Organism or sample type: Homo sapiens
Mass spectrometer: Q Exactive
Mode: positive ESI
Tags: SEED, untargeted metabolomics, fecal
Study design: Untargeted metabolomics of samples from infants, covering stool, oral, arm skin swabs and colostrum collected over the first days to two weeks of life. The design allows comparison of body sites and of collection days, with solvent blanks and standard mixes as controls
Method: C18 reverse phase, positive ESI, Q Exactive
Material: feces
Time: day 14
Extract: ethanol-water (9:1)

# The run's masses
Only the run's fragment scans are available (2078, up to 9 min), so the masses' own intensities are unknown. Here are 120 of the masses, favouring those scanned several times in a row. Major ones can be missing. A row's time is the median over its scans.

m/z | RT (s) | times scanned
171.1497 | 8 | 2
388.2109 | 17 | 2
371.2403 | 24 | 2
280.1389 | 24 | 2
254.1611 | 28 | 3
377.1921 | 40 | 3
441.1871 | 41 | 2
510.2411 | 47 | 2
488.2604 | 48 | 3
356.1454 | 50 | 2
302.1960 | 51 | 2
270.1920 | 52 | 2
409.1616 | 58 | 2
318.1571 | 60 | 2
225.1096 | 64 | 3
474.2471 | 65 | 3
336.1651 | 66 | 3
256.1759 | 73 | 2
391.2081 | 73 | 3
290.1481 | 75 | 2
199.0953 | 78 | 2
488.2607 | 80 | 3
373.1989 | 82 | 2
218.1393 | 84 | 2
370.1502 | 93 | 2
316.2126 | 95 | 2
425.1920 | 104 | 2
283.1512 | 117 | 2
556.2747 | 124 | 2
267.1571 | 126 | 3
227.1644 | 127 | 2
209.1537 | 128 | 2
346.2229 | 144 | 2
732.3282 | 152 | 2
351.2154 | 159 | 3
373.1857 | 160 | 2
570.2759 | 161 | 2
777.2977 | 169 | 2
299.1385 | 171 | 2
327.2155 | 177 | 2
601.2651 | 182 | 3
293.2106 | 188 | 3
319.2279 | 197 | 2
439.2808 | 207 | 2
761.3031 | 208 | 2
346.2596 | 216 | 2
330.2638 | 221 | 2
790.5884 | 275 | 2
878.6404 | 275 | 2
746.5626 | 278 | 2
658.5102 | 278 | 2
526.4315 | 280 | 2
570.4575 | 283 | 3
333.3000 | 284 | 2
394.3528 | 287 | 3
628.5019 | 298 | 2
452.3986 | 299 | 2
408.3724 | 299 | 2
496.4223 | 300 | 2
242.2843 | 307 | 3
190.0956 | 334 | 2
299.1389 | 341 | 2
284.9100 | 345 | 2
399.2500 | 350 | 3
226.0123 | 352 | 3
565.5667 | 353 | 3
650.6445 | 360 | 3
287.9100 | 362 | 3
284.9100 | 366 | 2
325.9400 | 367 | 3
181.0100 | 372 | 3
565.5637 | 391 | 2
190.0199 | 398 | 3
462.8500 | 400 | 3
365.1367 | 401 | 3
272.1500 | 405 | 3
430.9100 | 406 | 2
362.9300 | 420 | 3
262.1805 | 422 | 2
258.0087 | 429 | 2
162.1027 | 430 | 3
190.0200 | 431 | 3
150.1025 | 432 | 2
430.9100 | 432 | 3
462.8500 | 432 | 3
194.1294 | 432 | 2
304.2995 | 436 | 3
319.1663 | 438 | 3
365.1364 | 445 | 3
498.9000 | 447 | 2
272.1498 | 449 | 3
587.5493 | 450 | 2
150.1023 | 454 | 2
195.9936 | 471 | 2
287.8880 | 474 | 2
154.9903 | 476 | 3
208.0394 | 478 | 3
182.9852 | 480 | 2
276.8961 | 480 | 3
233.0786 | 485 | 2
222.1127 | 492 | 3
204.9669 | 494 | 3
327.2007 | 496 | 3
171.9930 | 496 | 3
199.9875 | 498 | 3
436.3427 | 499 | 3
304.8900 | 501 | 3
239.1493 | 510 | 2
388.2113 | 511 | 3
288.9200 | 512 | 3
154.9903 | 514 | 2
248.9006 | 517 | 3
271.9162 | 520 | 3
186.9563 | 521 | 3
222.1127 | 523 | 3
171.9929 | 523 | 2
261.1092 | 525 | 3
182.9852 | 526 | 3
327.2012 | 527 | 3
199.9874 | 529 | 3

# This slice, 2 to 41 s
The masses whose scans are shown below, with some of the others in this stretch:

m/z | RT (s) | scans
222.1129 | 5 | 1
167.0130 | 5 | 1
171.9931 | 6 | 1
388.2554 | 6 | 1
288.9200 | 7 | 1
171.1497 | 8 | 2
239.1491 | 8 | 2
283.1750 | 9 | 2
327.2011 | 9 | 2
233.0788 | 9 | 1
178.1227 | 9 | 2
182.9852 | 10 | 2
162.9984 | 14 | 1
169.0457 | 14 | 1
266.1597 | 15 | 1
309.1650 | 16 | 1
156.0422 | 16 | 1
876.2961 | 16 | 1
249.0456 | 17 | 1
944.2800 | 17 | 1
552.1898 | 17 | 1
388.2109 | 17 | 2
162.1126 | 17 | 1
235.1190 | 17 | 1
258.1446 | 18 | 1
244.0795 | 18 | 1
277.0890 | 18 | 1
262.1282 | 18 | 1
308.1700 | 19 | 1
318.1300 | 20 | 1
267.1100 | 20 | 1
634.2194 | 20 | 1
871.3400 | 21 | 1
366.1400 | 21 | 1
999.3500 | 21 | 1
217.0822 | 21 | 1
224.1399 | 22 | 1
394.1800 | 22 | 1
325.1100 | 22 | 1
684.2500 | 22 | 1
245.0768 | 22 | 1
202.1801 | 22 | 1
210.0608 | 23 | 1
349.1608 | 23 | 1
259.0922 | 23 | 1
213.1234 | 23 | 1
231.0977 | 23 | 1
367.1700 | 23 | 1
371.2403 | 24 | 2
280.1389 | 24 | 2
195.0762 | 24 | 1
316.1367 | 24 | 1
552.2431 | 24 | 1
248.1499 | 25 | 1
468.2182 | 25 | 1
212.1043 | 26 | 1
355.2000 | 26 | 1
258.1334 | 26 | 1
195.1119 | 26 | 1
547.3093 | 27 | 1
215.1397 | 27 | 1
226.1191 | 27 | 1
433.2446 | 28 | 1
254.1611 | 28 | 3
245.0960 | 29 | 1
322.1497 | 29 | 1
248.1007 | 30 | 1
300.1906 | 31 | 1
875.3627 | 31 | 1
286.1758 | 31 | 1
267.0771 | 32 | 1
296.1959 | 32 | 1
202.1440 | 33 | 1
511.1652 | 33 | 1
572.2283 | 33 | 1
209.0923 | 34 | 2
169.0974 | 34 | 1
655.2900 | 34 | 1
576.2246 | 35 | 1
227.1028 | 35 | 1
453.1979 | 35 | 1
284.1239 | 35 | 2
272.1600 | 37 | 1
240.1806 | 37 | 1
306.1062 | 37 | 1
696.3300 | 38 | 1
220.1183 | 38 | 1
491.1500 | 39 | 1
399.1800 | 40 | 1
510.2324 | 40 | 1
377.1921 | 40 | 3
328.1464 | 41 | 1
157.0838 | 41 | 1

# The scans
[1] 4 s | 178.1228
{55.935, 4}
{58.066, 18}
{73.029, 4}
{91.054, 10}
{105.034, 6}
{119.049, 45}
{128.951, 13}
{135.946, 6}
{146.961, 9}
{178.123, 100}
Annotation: [M]+ of C11H16NO; a weak lead is trimethyl(phenacyl)azanium, C[N+](C)(C)CC(=O)c1ccccc1 or something close to it. Estimated probability 0.51.
Fragment ions:
  58.066 C3H8N+ loss of C8H8O
  91.054 C7H7+ loss of C4H9NO
  105.034 C7H5O+ loss of C4H11N
  119.049 C8H7O+ loss of C3H9N
  178.123 C11H16NO+ (precursor)
Structure candidates for C11H16NO [M]+, most likely first:
  0.26 trimethyl(phenacyl)azanium, C[N+](C)(C)CC(=O)c1ccccc1
  0.74 something else

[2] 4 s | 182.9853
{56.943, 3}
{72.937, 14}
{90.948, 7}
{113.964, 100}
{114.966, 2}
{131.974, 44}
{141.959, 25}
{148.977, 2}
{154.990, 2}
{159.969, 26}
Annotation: Reads as inorganic or metal-containing ion. Estimated probability 0.80.

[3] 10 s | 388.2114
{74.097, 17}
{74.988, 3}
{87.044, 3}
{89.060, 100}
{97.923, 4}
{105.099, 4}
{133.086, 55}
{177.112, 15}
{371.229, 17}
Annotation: Ion formula probably C22H30NO5+. Estimated probability 0.64.

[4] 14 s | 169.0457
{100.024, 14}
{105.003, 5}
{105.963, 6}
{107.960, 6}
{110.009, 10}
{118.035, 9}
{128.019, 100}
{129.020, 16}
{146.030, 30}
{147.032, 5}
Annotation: Probably not a sample metabolite as such: magnesium adduct ion, MgC5H9N2O3+. A better scan would help confirm this. Estimated probability 0.91.

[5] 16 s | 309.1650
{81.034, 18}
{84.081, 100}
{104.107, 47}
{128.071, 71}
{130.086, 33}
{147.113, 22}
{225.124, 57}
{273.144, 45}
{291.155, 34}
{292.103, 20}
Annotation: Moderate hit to fructosyl-lysine, NC(CCCCNCC(=O)C(O)C(O)C(O)CO)C(=O)O; C12H24N2O7 as [M+H]+. The formula is firmer than the structure. (Organic acids and derivatives > Carboxylic acids and derivatives).
Fragment ions:
  81.034 C5H5O+
  84.081 C5H10N+
  128.071 C6H10NO2+ loss of C6H15NO5
  130.086 C6H12NO2+ loss of C6H13NO5
  147.113 C6H15N2O2+ loss of C6H10O5
  225.124 C11H17N2O3+
  273.144 C12H21N2O5+ loss of 2 H2O
  291.155 C12H23N2O6+ loss of H2O

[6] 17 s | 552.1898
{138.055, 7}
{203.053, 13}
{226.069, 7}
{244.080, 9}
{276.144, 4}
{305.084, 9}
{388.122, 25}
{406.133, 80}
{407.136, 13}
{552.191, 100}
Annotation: C20H35NO15, seen as [M+Na]+. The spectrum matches Glycan H-Trisaccharide, C1(NC(C)=O)C(O)OC(CO)C(OC2OC(CO)C(O)C(O)C2OC2OC(C)C(O)C(O)C2O)C1O (MSI level 2). Could also be Glycan Le-X Trisaccharide (CC(=O)NC1C(O)OC(CO)C(OC2OC(CO)C(O)C(O)C2O)C1OC1OC(C)C(O)C(O)C1O). Belongs to Organic oxygen compounds / Organooxygen compounds.
Fragment ions:
  203.053 C6H12NaO6+
  226.069 C8H13NNaO5+
  244.080 C8H15NNaO6+
  305.084 C10H18NaO9+
  388.122 C14H23NNaO10+ loss of C6H12O5
  406.133 C14H25NNaO11+ loss of C6H10O4
  552.191 C20H35NNaO15+ (precursor)

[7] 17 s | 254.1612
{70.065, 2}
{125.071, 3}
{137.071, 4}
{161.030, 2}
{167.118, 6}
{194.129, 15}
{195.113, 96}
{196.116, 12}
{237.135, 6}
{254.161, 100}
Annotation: The ion is C11H20N5O2+. Estimated probability 1.00. Class: Carboxylic acids and derivatives.
Fragment ions:
  137.071 C7H9N2O+ loss of C4H11N3O
  167.118 C9H15N2O+ loss of C2H5N3O
  194.129 C10H16N3O+ loss of CH4N2O
  195.113 C10H15N2O2+ loss of CH5N3
  237.135 C11H17N4O2+ loss of NH3
  254.161 C11H20N5O2+ (precursor)

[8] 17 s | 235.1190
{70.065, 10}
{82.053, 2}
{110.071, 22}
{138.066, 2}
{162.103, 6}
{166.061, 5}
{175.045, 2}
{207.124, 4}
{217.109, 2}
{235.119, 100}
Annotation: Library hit: Cyclo(his-pro); C11H14N4O2; [M+H]+; O=C1NC(Cc2cnc[nH]2)C(=O)N2CCCC12. Regioisomers cannot be ruled out by MS2. Compound class: Organic acids and derivatives / Carboxylic acids and derivatives.
Fragment ions:
  70.065 C4H8N+ loss of C7H7N3O2
  110.071 C5H8N3+ loss of C6H7NO2
  138.066 C6H8N3O+ loss of C5H7NO
  162.103 C9H12N3+ loss of C2H3NO2
  166.061 C7H8N3O2+ loss of C4H7N
  207.124 C10H15N4O+ loss of CO
  217.109 C11H13N4O+ loss of H2O
  235.119 C11H15N4O2+ (precursor)

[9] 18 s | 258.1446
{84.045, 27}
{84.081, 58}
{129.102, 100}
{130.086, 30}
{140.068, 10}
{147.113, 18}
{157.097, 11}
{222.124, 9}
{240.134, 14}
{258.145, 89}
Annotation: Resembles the [M+H]+ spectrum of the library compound (NC(CCCCNC(=O)CCC(N)C(=O)O)C(=O)O, m/z 276.1554); the precursor differs by -H2O. That gives C11H20N3O4+. Suggests water lost: an anhydro form, or an in-source dehydration ion of the same compound. The link is tentative.
Fragment ions:
  84.045 C4H6NO+ loss of C7H14N2O3
  84.081 C5H10N+ loss of C6H10N2O4
  129.102 C6H13N2O+ loss of C5H7NO3
  130.086 C6H12NO2+ loss of C5H8N2O2
  147.113 C6H15N2O2+ loss of C5H5NO2
  240.134 C11H18N3O3+ loss of H2O
  258.145 C11H20N3O4+ (precursor)

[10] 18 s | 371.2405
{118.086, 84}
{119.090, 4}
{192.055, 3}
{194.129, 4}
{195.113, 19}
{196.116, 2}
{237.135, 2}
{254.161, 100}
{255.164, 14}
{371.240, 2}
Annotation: Low-mass fragments fit 118.086 C5H12NO2+.

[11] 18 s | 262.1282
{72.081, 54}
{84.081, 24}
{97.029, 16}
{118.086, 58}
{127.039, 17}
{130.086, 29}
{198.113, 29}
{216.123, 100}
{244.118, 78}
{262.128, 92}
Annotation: The ion is C11H20NO6+. Estimated probability 1.00. Class: Carboxylic acids and derivatives.
Fragment ions:
  72.081 C4H10N+ loss of C7H10O6
  84.081 C5H10N+ loss of C6H10O6
  97.029 C5H5O2+ loss of C6H15NO4
  118.086 C5H12NO2+ loss of C6H8O4
  127.039 C6H7O3+ loss of C5H13NO3
  130.086 C6H12NO2+ loss of C5H8O4
  198.113 C10H16NO3+ loss of CH2O2 + H2O
  216.123 C10H18NO4+ loss of CH2O2
  244.118 C11H18NO5+ loss of H2O
  262.128 C11H20NO6+ (precursor)

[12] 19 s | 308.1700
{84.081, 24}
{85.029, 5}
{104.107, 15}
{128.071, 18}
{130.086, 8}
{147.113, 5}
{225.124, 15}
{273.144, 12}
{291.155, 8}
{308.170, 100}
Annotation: Low-mass fragments fit 147.113 C6H15N2O2+, 104.107 C5H14NO+, 85.029 C4H5O2+, 84.081 C5H10N+. Often a marker: 104.107 (choline), 84.081 (lysine or pipecolate immonium); isomers are possible.

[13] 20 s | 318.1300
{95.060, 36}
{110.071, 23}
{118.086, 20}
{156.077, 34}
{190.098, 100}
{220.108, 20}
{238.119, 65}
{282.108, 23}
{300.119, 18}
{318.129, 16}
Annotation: C12H20N3O7+; most likely C12H19N3O7 as [M+H]+. No structure assigned. Estimated probability 0.96. Class: Carboxylic acids and derivatives.
Fragment ions:
  95.060 C5H7N2+
  110.071 C5H8N3+
  118.086 C5H12NO2+
  156.077 C6H10N3O2+ loss of C6H10O5
  190.098 C10H12N3O+
  220.108 C11H14N3O2+
  238.119 C11H16N3O3+ loss of CH4O4
  282.108 C12H16N3O5+ loss of 2 H2O
  300.119 C12H18N3O6+ loss of H2O
  318.129 C12H20N3O7+ (precursor)
Structure candidates for C12H19N3O7 [M+H]+, most likely first:
  0.20 <small>D</small>-Fructose-<small>L</small>-histidine, O=C(O)C(Cc1cnc[nH]1)NCC(=O)C(O)C(O)C(O)CO
  0.12 N-(1-Deoxy-1-fructosyl)histidine, O=C(O)C(Cc1c[nH]cn1)NCC1(O)OC(CO)C(O)C1O
  0.05 O=C(O)C(Cc1cnc[nH]1)NCC1(O)OCC(O)C(O)C1O
  0.63 something else

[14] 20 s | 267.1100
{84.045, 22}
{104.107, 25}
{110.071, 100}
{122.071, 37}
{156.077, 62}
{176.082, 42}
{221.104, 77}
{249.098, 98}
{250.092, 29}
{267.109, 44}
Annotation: The ion is C11H15N4O4+. Estimated probability 1.00. Class: Carboxylic acids and derivatives.
Fragment ions:
  84.045 C4H6NO+ loss of C7H9N3O3
  110.071 C5H8N3+ loss of C6H7NO4
  122.071 C6H8N3+ loss of C5H7NO4
  156.077 C6H10N3O2+ loss of C5H5NO2
  176.082 C9H10N3O+ loss of C2H5NO3
  221.104 C10H13N4O2+ loss of CH2O2
  249.098 C11H13N4O3+ loss of H2O
  267.109 C11H15N4O4+ (precursor)
Structure candidates, most likely first:
  0.06 O=C1CCC(C(=O)NC(Cc2cnc[nH]2)C(=O)O)N1 as [M+H]+
  0.06 Glutamylhistidine, NC(CCC(=O)O)C(=O)NC(Cc1c[nH]cn1)C(=O)O as [M+H-H2O]+
  0.88 something else

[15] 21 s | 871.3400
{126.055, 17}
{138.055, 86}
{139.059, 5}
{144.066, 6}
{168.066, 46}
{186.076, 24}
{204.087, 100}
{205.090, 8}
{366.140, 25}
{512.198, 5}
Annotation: Ion formula probably C32H59N2O25+. Estimated probability 0.61.
Fragment ions:
  126.055 C6H8NO2+
  138.055 C7H8NO2+
  144.066 C6H10NO3+
  168.066 C8H10NO3+
  186.076 C8H12NO4+
  204.087 C8H14NO5+
  366.140 C14H24NO10+
  512.198 C20H34NO14+
Structure candidates for C32H55NO25 [M+NH4]+, most likely first:
  0.06 Lacto-N-fucopentaose-2, CC(=O)NC1C(OC2C(O)C(CO)OC(OC(C(O)CO)C(O)C(O)C=O)C2O)OC(CO)C(OC2OC(C)C(O)C(O)C2O)C1OC1OC(CO)C(O)C(O)C1O
  0.05 CC(=O)NC1C(OC2C(O)C(CO)OC(OC(C(O)CO)C(O)C(O)C=O)C2O)OC(CO)C(OC2OC(CO)C(O)C(O)C2OC2OC(C)C(O)C(O)C2O)C1O
  0.04 CC(=O)NC1C(OC2C(CO)OC(OC3C(CO)OC(O)C(O)C3O)C(O)C2O)OC(CO)C(OC2OC(CO)C(O)C(O)C2O)C1OC1OC(C)C(O)C(O)C1O
  0.04 CC(=O)NC1C(OC2C(O)C(CO)OC(OC3C(CO)OC(O)C(O)C3O)C2O)OC(CO)C(OC2OC(CO)C(O)C(O)C2OC2OC(C)C(O)C(O)C2O)C1O
  0.81 something else

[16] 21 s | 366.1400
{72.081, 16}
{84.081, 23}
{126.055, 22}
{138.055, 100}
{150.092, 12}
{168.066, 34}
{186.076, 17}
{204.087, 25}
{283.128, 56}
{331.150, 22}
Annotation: Ion formula probably C14H24NO10+. May be an in-source fragment. Estimated probability 0.82.
Fragment ions:
  72.081 C4H10N+
  84.081 C5H10N+
  126.055 C6H8NO2+
  138.055 C7H8NO2+
  150.092 C9H12NO+
  168.066 C8H10NO3+ loss of C6H14O7
  186.076 C8H12NO4+ loss of C6H12O6
  204.087 C8H14NO5+ loss of C6H10O5

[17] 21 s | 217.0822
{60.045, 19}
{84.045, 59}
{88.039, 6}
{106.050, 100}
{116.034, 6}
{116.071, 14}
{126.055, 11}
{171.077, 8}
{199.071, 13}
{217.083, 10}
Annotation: C8H13N2O5+; most likely C8H12N2O5 as [M+H]+. No structure assigned. Estimated probability 0.84. Class: Carboxylic acids and derivatives.
Fragment ions:
  60.045 C2H6NO+ loss of C6H7NO4
  84.045 C4H6NO+ loss of C4H7NO4
  88.039 C3H6NO2+ loss of C5H7NO3
  106.050 C3H8NO3+ loss of C5H5NO2
  116.034 C4H6NO3+ loss of C4H7NO2
  116.071 C5H10NO2+ loss of C3H3NO3
  126.055 C6H8NO2+ loss of C2H5NO3
  171.077 C7H11N2O3+ loss of CH2O2
  199.071 C8H11N2O4+ loss of H2O
  217.083 C8H13N2O5+ (precursor)
Structure candidates, most likely first:
  0.43 O=C1CCC(C(=O)NC(CO)C(=O)O)N1 as [M+H]+
  0.07 H-glu-ser-oh, NC(CCC(=O)O)C(=O)NC(CO)C(=O)O as [M+H-H2O]+
  0.50 something else

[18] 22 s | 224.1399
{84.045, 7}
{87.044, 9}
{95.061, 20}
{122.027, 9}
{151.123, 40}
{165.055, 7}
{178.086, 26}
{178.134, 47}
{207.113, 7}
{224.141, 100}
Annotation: Ion formula probably C11H18N3O2+. Estimated probability 0.57.
Fragment ions:
  84.045 C4H6NO+ loss of C7H12N2O
  87.044 C4H7O2+ loss of C7H11N3
  95.061 C5H7N2+ loss of C6H11NO2
  151.123 C9H15N2+ loss of C2H3NO2
  178.086 C10H12NO2+ loss of CH6N2
  178.134 C10H16N3+ loss of CH2O2
  207.113 C11H15N2O2+ loss of NH3
  224.141 C11H18N3O2+ (precursor)

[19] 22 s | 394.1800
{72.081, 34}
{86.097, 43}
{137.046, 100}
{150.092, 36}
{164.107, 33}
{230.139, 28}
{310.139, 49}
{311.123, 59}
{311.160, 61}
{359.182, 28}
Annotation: Low-mass fragments fit 86.097 C5H12N+, 72.081 C4H10N+. Often a marker: 86.097 (leucine or isoleucine immonium); isomers are possible.

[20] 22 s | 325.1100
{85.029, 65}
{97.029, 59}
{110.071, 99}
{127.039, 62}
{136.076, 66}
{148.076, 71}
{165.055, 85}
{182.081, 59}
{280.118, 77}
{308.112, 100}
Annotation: Low-mass fragments fit 85.029 C4H5O2+.

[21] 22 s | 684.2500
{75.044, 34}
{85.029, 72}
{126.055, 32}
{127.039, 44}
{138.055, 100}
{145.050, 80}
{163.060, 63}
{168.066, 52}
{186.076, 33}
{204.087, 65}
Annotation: Ion formula probably C31H42NO16+. Estimated probability 0.67.
Fragment ions:
  75.044 C3H7O2+
  85.029 C4H5O2+
  126.055 C6H8NO2+
  127.039 C6H7O3+
  138.055 C7H8NO2+
  145.050 C6H9O4+
  163.060 C6H11O5+
  168.066 C8H10NO3+
  186.076 C8H12NO4+
  204.087 C8H14NO5+

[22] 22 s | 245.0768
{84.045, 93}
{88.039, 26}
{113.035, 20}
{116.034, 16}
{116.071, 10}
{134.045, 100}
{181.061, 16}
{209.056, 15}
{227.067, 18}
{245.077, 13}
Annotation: [M+H]+ of C9H12N2O6; a weak lead is PyroGlu-Asp, O=C(O)CC(NC(=O)C1CCC(=O)N1)C(=O)O or something close to it. Estimated probability 0.64.
Fragment ions:
  84.045 C4H6NO+ loss of C5H7NO5
  88.039 C3H6NO2+ loss of C6H7NO4
  113.035 C4H5N2O2+ loss of C5H8O4
  116.034 C4H6NO3+ loss of C5H7NO3
  116.071 C5H10NO2+ loss of C4H3NO4
  134.045 C4H8NO4+ loss of C5H5NO2
  181.061 C8H9N2O3+ loss of CH2O2 + H2O
  209.056 C9H9N2O4+ loss of 2 H2O
  227.067 C9H11N2O5+ loss of H2O
  245.077 C9H13N2O6+ (precursor)

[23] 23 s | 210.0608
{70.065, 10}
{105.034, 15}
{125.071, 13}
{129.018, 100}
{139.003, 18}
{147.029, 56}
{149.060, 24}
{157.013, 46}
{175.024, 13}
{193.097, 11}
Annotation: Tentatively Citric acid, O=C(O)CC(O)(CC(=O)O)C(=O)O (C6H8O7, [M+NH4]+). Estimated probability 0.69. Class: Carboxylic acids and derivatives.
Fragment ions:
  129.018 C5H5O4+
  147.029 C5H7O5+ loss of CH5NO2
  157.013 C6H5O5+ loss of 2 H2O + NH3
  175.024 C6H7O6+ loss of H2O + NH3
Structure candidates for C6H8O7 [M+NH4]+, most likely first:
  0.69 Citric acid, O=C(O)CC(O)(CC(=O)O)C(=O)O
  0.11 2-(dioxiran-3-ylmethyl)-2-hydroxybutanedioic acid, O=C(O)CC(O)(CC1OO1)C(=O)O
  0.04 2-[(3R)-3,5,5-trihydroxy-2-oxooxolan-3-yl]acetic acid, O=C(O)CC1(O)CC(O)(O)OC1=O
  0.04 2-(1-hydroperoxyethenyl)-2-hydroxybutanedioic acid, C=C(OO)C(O)(CC(=O)O)C(=O)O
  0.12 something else

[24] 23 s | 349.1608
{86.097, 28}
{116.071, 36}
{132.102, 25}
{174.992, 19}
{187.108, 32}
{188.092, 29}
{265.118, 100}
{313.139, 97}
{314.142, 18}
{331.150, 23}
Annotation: C14H25N2O8+; most likely C14H24N2O8 as [M+H]+. No structure assigned. Estimated probability 0.91. Class: Carboxylic acids and derivatives.
Fragment ions:
  86.097 C5H12N+
  116.071 C5H10NO2+
  132.102 C6H14NO2+
  187.108 C8H15N2O3+ loss of C6H10O5
  188.092 C8H14NO4+ loss of C6H11NO4
  265.118 C13H17N2O4+
  313.139 C14H21N2O6+ loss of 2 H2O
  331.150 C14H23N2O7+ loss of H2O

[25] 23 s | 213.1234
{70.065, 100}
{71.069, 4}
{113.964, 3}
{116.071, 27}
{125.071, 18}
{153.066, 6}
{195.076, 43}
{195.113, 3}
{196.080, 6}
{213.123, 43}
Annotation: C10H17N2O3+; most likely C10H16N2O3 as [M+H]+. No structure assigned. Estimated probability 0.98. Class: Carboxylic acids and derivatives.
Fragment ions:
  70.065 C4H8N+ loss of C6H9NO3
  116.071 C5H10NO2+ loss of C5H7NO
  125.071 C6H9N2O+ loss of C4H8O2
  153.066 C7H9N2O2+ loss of C3H8O
  213.123 C10H17N2O3+ (precursor)
Structure candidates for C10H16N2O3 [M+H]+, most likely first:
  0.22 Pro-Pro, O=C(O)C1CCCN1C(=O)C1CCCN1
  0.78 something else

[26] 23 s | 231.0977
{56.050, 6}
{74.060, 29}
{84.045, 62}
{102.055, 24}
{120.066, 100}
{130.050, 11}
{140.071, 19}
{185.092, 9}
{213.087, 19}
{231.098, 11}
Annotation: The ion is C9H15N2O5+. Estimated probability 1.00. Class: Carboxylic acids and derivatives.
Fragment ions:
  56.050 C3H6N+ loss of C6H9NO5
  74.060 C3H8NO+ loss of C6H7NO4
  84.045 C4H6NO+ loss of C5H9NO4
  102.055 C4H8NO2+ loss of C5H7NO3
  120.066 C4H10NO3+ loss of C5H5NO2
  130.050 C5H8NO3+ loss of C4H7NO2
  140.071 C7H10NO2+ loss of C2H5NO3
  185.092 C8H13N2O3+ loss of CH2O2
  213.087 C9H13N2O4+ loss of H2O
  231.098 C9H15N2O5+ (precursor)
Structure candidates, most likely first:
  0.25 CC(O)C(NC(=O)C1CCC(=O)N1)C(=O)O as [M+H]+
  0.20 Glu-Thr, CC(O)C(NC(=O)C(N)CCC(=O)O)C(=O)O as [M+H-H2O]+
  0.04 gamma-glutamylthreonine, CC(O)C(NC(=O)CCC(N)C(=O)O)C(=O)O as [M+H-H2O]+
  0.51 something else

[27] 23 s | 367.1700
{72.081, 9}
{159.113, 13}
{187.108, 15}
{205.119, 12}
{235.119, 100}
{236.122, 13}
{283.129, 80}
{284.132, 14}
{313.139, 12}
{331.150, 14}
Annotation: C14H27N2O9+; most likely C14H26N2O9 as [M+H]+. No structure assigned. Estimated probability 0.77.
Fragment ions:
  72.081 C4H10N+
  159.113 C7H15N2O2+
  187.108 C8H15N2O3+ loss of C6H12O6
  205.119 C8H17N2O4+ loss of C6H10O5
  235.119 C10H19O6+ loss of C4H8N2O3
  283.129 C13H19N2O5+
  313.139 C14H21N2O6+ loss of 3 H2O
  331.150 C14H23N2O7+ loss of 2 H2O

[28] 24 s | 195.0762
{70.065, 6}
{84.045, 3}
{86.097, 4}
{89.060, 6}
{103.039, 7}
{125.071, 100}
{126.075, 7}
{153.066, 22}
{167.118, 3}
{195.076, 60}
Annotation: The ion is C9H11N2O3+. Estimated probability 1.00.
Fragment ions:
  70.065 C4H8N+ loss of C5H3NO3
  103.039 C4H7O3+ loss of C5H4N2
  125.071 C6H9N2O+ loss of C3H2O2
  153.066 C7H9N2O2+ loss of C2H2O
  195.076 C9H11N2O3+ (precursor)
Structure candidates for C9H12N2O4 [M+H-H2O]+, most likely first:
  0.34 O=C(O)CC1NC(=O)C2CCCN2C1=O
  0.66 something else

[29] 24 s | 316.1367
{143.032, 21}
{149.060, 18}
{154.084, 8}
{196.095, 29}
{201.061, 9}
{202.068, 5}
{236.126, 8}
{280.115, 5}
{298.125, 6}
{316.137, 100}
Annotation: C12H23NNaO7+; most likely C12H23NO7 as [M+Na]+. No structure assigned. Estimated probability 0.94. Class: Carboxylic acids and derivatives.
Fragment ions:
  143.032 C4H8NaO4+ loss of C8H15NO3
  149.060 C9H9O2+
  154.084 C6H13NNaO2+ loss of C6H10O5
  196.095 C8H15NNaO3+ loss of C4H8O4
  202.068 C6H13NNaO5+ loss of C6H10O2
  236.126 C11H19NNaO3+ loss of CH4O4
  298.125 C12H21NNaO6+ loss of H2O
  316.137 C12H23NNaO7+ (precursor)
Structure candidates for C12H23NO7 [M+Na]+, most likely first:
  0.09 CC(C)CC(NC(C=O)C(O)C(O)C(O)CO)C(=O)O
  0.08 CCC(C)C(NC(C=O)C(O)C(O)C(O)CO)C(=O)O (in silico)
  0.83 something else

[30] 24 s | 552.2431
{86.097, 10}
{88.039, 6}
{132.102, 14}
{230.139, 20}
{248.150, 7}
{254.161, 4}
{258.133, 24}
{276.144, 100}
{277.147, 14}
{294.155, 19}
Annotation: Low-mass fragments fit 88.039 C3H6NO2+, 86.097 C5H12N+. Formula candidates: C27H38NO11+ 0.18.

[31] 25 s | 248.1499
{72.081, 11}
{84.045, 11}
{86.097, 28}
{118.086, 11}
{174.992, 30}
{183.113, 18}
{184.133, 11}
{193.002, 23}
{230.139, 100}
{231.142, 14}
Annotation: The ion is C11H22NO5+. Estimated probability 0.96.
Fragment ions:
  72.081 C4H10N+ loss of C7H12O5
  84.045 C4H6NO+ loss of C7H16O4
  86.097 C5H12N+ loss of C6H10O5
  118.086 C5H12NO2+ loss of C6H10O3
  184.133 C10H18NO2+ loss of CH2O2 + H2O
  230.139 C11H20NO4+ loss of H2O

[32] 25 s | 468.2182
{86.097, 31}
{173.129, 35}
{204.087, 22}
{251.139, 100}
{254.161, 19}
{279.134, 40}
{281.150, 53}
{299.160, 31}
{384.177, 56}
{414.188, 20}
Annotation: C18H34N3O11+; most likely C18H33N3O11 as [M+H]+. No structure assigned. Estimated probability 0.78.
Fragment ions:
  86.097 C5H12N+
  173.129 C8H17N2O2+
  204.087 C8H14NO5+
  251.139 C13H19N2O3+
  254.161 C10H24NO6+
  299.160 C14H23N2O5+ loss of C4H11NO6
  384.177 C17H26N3O7+
  414.188 C18H28N3O8+ loss of 3 H2O

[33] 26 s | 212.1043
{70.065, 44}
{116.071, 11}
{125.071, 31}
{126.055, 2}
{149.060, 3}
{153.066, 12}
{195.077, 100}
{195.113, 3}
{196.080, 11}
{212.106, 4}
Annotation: C9H14N3O3+; most likely C9H13N3O3 as [M+H]+. No structure assigned. Estimated probability 0.86. Class: Carboxylic acids and derivatives.
Fragment ions:
  70.065 C4H8N+ loss of C5H6N2O3
  116.071 C5H10NO2+ loss of C4H4N2O
  125.071 C6H9N2O+ loss of C3H5NO2
  153.066 C7H9N2O2+ loss of C2H5NO
  195.077 C9H11N2O3+ loss of NH3

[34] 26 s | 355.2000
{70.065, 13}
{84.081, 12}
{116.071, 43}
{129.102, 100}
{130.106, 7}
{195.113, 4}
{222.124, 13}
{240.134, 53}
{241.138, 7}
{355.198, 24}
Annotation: C16H27N4O5+; most likely C16H26N4O5 as [M+H]+. No structure assigned. Estimated probability 0.98.
Fragment ions:
  70.065 C4H8N+
  84.081 C5H10N+
  116.071 C5H10NO2+
  129.102 C6H13N2O+
  195.113 C10H15N2O2+ loss of C6H12N2O3
  222.124 C11H16N3O2+ loss of C5H11NO3
  240.134 C11H18N3O3+ loss of C5H9NO2
  355.198 C16H27N4O5+ (precursor)
Structure candidates for C16H26N4O5 [M+H]+, most likely first:
  0.21 NCCCCC(NC(=O)C1CCC(=O)N1)C(=O)N1CCCC1C(=O)O (in silico)
  0.79 something else

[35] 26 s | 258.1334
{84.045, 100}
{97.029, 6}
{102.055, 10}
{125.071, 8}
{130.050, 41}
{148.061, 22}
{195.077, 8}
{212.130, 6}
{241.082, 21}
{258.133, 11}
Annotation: C12H20NO5+; most likely C12H19NO5 as [M+H]+. No structure assigned. Estimated probability 0.83. Class: Carboxylic acids and derivatives.
Fragment ions:
  84.045 C4H6NO+ loss of C8H14O4
  97.029 C5H5O2+ loss of C7H15NO3
  102.055 C4H8NO2+ loss of C8H12O3
  130.050 C5H8NO3+ loss of C7H12O2
  148.061 C5H10NO4+ loss of C7H10O
  258.133 C12H20NO5+ (precursor)
Structure candidates for C12H19NO5 [M+H]+, most likely first:
  0.08 2-[[(E)-hept-2-enoyl]amino]pentanedioic acid, CCCCC=CC(=O)NC(CCC(=O)O)C(=O)O
  0.08 2-(cyclohexanecarbonylamino)pentanedioic acid, O=C(O)CCC(NC(=O)C1CCCCC1)C(=O)O
  0.84 something else

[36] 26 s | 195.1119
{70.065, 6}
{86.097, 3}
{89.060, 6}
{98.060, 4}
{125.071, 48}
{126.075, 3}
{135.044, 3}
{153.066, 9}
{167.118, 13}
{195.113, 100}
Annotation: Appears at about the same time as scan 25, and together they fit one molecule, C10H16N2O3, as [M+H]+ there and [M+H-H2O]+ here. That would make the ion C10H15N2O2+.
Fragment ions:
  70.065 C4H8N+ loss of C6H7NO2
  86.097 C5H12N+ loss of C5H3NO2
  98.060 C5H8NO+ loss of C5H7NO
  125.071 C6H9N2O+ loss of C4H6O
  135.044 C8H7O2+ loss of C2H8N2
  153.066 C7H9N2O2+ loss of C3H6
  167.118 C9H15N2O+ loss of CO
  195.113 C10H15N2O2+ (precursor)
Structure candidates for C10H14N2O2 [M+H]+, most likely first:
  0.22 O=C1C2CCCN2C(=O)C2CCCN12
  0.09 C=CCC1NC(=O)C2CCCN2C1=O
  0.69 something else

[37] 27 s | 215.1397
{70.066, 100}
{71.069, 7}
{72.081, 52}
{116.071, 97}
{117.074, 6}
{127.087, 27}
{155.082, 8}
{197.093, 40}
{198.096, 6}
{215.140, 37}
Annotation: Tentative: Valylproline (C10H18N2O3, [M+H]+), CC(C)C(N)C(=O)N1CCCC1C(=O)O, or a close isomer. Class: Carboxylic acids and derivatives.
Fragment ions:
  70.066 C4H8N+ loss of C6H11NO3
  72.081 C4H10N+ loss of C6H9NO3
  116.071 C5H10NO2+ loss of C5H9NO
  127.087 C6H11N2O+ loss of C4H8O2
  215.140 C10H19N2O3+ (precursor)

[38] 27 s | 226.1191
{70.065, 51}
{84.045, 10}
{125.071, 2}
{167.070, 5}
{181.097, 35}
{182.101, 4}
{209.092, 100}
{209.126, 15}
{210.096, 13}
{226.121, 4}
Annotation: C10H16N3O3+; most likely C10H15N3O3 as [M+H]+. No structure assigned. Estimated probability 0.85. Class: Carboxylic acids and derivatives.
Fragment ions:
  70.065 C4H8N+ loss of C6H8N2O3
  84.045 C4H6NO+ loss of C6H10N2O2
  167.070 C9H11O3+ loss of CH5N3
  181.097 C9H13N2O2+ loss of CH3NO
  209.092 C10H13N2O3+ loss of NH3
  226.121 C10H16N3O3+ (precursor)
Structure candidates for C10H15N3O3 [M+H]+, most likely first:
  0.20 NC(=O)CCC1NC(=O)C2CCCN2C1=O (in silico)
  0.04 NC(=O)C1CCC(=O)N2CCCC2C(=O)N1
  0.03 NC(=O)C1CCCN1C(=O)C1CCC(=O)N1
  0.73 something else

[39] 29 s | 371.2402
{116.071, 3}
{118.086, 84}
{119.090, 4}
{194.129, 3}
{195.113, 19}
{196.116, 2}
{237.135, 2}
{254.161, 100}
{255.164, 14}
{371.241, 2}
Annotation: Low-mass fragments fit 118.086 C5H12NO2+.

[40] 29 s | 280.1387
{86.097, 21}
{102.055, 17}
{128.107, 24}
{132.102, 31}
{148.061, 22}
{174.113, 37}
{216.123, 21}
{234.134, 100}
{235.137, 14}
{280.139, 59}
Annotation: C11H22NO7+; most likely C11H21NO7 as [M+H]+. No structure assigned. Estimated probability 0.98. Class: Carboxylic acids and derivatives.
Fragment ions:
  86.097 C5H12N+ loss of C6H10O7
  102.055 C4H8NO2+ loss of C7H14O5
  128.107 C7H14NO+ loss of C4H8O6
  132.102 C6H14NO2+ loss of C5H8O5
  148.061 C5H10NO4+ loss of C6H12O3
  174.113 C8H16NO3+ loss of C3H6O4
  216.123 C10H18NO4+ loss of CH2O2 + H2O
  234.134 C10H20NO5+ loss of CH2O2
  280.139 C11H22NO7+ (precursor)

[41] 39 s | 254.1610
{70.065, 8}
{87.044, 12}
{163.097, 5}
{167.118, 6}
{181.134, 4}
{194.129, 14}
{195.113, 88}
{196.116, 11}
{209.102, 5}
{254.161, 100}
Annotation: [M+H]+ of C11H19N5O2; a weak lead is Verpacamide A, NC(N)=NCCCC1NC(=O)C2CCCN2C1=O or something close to it. Estimated probability 0.57. Class: Carboxylic acids and derivatives.
Fragment ions:
  70.065 C4H8N+ loss of C7H12N4O2
  87.044 C4H7O2+ loss of C7H13N5
  163.097 C8H11N4+ loss of C3H9NO2
  167.118 C9H15N2O+ loss of C2H5N3O
  181.134 C10H17N2O+ loss of CH3N3O
  194.129 C10H16N3O+ loss of CH4N2O
  195.113 C10H15N2O2+ loss of CH5N3
  254.161 C11H20N5O2+ (precursor)

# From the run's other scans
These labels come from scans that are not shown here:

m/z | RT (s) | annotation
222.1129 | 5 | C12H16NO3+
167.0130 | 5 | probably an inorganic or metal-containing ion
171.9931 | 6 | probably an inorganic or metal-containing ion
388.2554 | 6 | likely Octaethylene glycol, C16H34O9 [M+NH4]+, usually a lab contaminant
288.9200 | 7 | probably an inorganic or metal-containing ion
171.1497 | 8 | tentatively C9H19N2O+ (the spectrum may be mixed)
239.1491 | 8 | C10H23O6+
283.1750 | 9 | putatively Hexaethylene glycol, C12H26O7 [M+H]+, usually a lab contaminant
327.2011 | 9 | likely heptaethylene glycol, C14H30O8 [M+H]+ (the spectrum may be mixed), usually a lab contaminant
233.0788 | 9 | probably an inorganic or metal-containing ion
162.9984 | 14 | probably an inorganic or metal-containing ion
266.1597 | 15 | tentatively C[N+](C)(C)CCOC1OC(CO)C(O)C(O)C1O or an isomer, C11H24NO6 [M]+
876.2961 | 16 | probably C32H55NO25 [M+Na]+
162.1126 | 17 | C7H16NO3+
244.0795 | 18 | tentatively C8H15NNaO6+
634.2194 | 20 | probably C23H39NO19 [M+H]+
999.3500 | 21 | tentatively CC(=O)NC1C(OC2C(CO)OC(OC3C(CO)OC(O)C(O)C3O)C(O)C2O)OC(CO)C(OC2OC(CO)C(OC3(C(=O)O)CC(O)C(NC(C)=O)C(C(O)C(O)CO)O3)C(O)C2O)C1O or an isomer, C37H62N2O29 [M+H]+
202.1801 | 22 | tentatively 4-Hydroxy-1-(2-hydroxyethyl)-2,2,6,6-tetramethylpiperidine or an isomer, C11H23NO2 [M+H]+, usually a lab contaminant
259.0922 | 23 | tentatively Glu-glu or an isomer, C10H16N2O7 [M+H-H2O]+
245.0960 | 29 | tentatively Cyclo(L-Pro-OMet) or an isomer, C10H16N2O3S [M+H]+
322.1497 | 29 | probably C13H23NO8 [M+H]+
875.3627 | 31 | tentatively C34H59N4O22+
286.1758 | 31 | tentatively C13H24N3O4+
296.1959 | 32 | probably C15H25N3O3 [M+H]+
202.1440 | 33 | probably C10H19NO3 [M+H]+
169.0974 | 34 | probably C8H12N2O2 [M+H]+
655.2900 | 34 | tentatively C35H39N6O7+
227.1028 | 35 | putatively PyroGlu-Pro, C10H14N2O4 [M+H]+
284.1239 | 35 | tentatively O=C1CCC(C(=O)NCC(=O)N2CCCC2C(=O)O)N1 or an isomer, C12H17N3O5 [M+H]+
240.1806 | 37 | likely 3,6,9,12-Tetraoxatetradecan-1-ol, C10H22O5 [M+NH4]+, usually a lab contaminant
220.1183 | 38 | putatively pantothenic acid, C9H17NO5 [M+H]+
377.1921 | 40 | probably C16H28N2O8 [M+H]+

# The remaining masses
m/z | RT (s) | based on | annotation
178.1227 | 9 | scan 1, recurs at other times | tentatively trimethyl(phenacyl)azanium or an isomer, C11H16NO [M]+ (perhaps background, or a peak's tail)
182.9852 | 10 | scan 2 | probably an inorganic or metal-containing ion
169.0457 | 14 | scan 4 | probably a magnesium adduct ion
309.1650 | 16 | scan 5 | tentatively fructosyl-lysine or an isomer, C12H24N2O7 [M+H]+
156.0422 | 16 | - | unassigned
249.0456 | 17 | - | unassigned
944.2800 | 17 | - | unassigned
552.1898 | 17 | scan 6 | putatively Glycan H-Trisaccharide or an isomer, C20H35NO15 [M+Na]+
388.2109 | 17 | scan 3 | tentatively C22H30NO5+
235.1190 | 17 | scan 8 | putatively Cyclo(his-pro), C11H14N4O2 [M+H]+
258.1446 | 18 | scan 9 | C11H20N3O4+
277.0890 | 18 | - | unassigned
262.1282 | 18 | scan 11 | C11H20NO6+
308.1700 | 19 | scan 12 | unassigned
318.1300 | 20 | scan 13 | probably C12H19N3O7 [M+H]+
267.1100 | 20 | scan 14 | C11H15N4O4+
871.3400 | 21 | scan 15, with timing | probably [M+NH4]+ of the molecule that gives 876.2961 (C32H55NO25)
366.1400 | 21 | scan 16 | tentatively C14H24NO10+
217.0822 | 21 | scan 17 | probably C8H12N2O5 [M+H]+
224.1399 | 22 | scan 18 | tentatively C11H18N3O2+
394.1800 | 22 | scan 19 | unassigned
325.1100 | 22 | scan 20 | unassigned
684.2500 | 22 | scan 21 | tentatively C31H42NO16+
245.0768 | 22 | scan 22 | tentatively PyroGlu-Asp or an isomer, C9H12N2O6 [M+H]+
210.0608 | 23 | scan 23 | tentatively Citric acid, C6H8O7 [M+NH4]+
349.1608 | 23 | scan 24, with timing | probably [M+H-H2O]+ of the molecule that gives 367.1700 (C14H26N2O9)
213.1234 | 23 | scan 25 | probably C10H16N2O3 [M+H]+
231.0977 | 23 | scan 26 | C9H15N2O5+
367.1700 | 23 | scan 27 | probably C14H26N2O9 [M+H]+
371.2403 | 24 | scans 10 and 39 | unassigned
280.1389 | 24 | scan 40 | probably C11H21NO7 [M+H]+
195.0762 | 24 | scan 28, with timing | probably [M+H-NH3]+ of the molecule that gives 212.1043 (C9H13N3O3)
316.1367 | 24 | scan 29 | probably C12H23NO7 [M+Na]+
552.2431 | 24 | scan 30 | unassigned
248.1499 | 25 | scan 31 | C11H22NO5+
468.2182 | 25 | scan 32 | probably C18H33N3O11 [M+H]+
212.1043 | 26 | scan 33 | probably C9H13N3O3 [M+H]+
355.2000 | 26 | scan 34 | probably C16H26N4O5 [M+H]+
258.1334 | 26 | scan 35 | probably C12H19NO5 [M+H]+
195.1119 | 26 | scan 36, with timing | probably [M+H-H2O]+ of the molecule that gives 213.1234 (C10H16N2O3)
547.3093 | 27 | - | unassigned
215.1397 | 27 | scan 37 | tentatively Valylproline or an isomer, C10H18N2O3 [M+H]+
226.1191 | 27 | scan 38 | probably C10H15N3O3 [M+H]+
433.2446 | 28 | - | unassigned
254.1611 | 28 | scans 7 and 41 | tentatively Verpacamide A or an isomer, C11H19N5O2 [M+H]+
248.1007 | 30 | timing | probably [M+Na]+ of the molecule that gives 226.1191 (C10H15N3O3)
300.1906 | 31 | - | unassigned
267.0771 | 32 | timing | probably [M+Na]+ of the molecule that gives 245.0960 (tentatively Cyclo(L-Pro-OMet) or an isomer)
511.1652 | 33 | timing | probably [2M+Na]+ of the molecule that gives 245.0960 (tentatively Cyclo(L-Pro-OMet) or an isomer)
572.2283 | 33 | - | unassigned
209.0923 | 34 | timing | probably [M+H-H2O]+ of the molecule that gives 227.1028 (putatively PyroGlu-Pro)
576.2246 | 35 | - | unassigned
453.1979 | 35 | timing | probably [2M+H]+ of the molecule that gives 227.1028 (putatively PyroGlu-Pro)
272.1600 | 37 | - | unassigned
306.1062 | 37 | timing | probably [M+Na]+ of the molecule that gives 284.1239 (tentatively O=C1CCC(C(=O)NCC(=O)N2CCCC2C(=O)O)N1 or an isomer)
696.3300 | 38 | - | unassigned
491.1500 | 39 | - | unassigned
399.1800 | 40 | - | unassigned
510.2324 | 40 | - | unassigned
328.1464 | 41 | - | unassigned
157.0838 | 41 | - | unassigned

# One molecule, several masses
- At 16 s, 2 masses probably come from one molecule, C32H55NO25: 876.2961 [M+Na]+ and 871.3400 [M+NH4]+.
- At 23 s, 2 masses probably come from one molecule, C10H16N2O3: 213.1234 [M+H]+ and 195.1119 [M+H-H2O]+.
- At 23 s, 2 masses probably come from one molecule, C14H26N2O9: 367.1700 [M+H]+ and 349.1608 [M+H-H2O]+.
- At 26 s, 2 masses probably come from one molecule, C9H13N3O3: 212.1043 [M+H]+ and 195.0762 [M+H-NH3]+.
- At 27 s, 2 masses probably come from one molecule, C10H15N3O3: 226.1191 [M+H]+ and 248.1007 [M+Na]+.
- At 29 s, 3 masses probably come from one molecule, tentatively Cyclo(L-Pro-OMet) or an isomer (C10H16N2O3S): 245.0960 [M+H]+, 267.0771 [M+Na]+ and 511.1652 [2M+Na]+.
- At 35 s, 3 masses probably come from one molecule, putatively PyroGlu-Pro (C10H14N2O4): 227.1028 [M+H]+, 209.0923 [M+H-H2O]+ and 453.1979 [2M+H]+.
- At 35 s, 2 masses probably come from one molecule, tentatively O=C1CCC(C(=O)NCC(=O)N2CCCC2C(=O)O)N1 or an isomer (C12H17N3O5): 284.1239 [M+H]+ and 306.1062 [M+Na]+.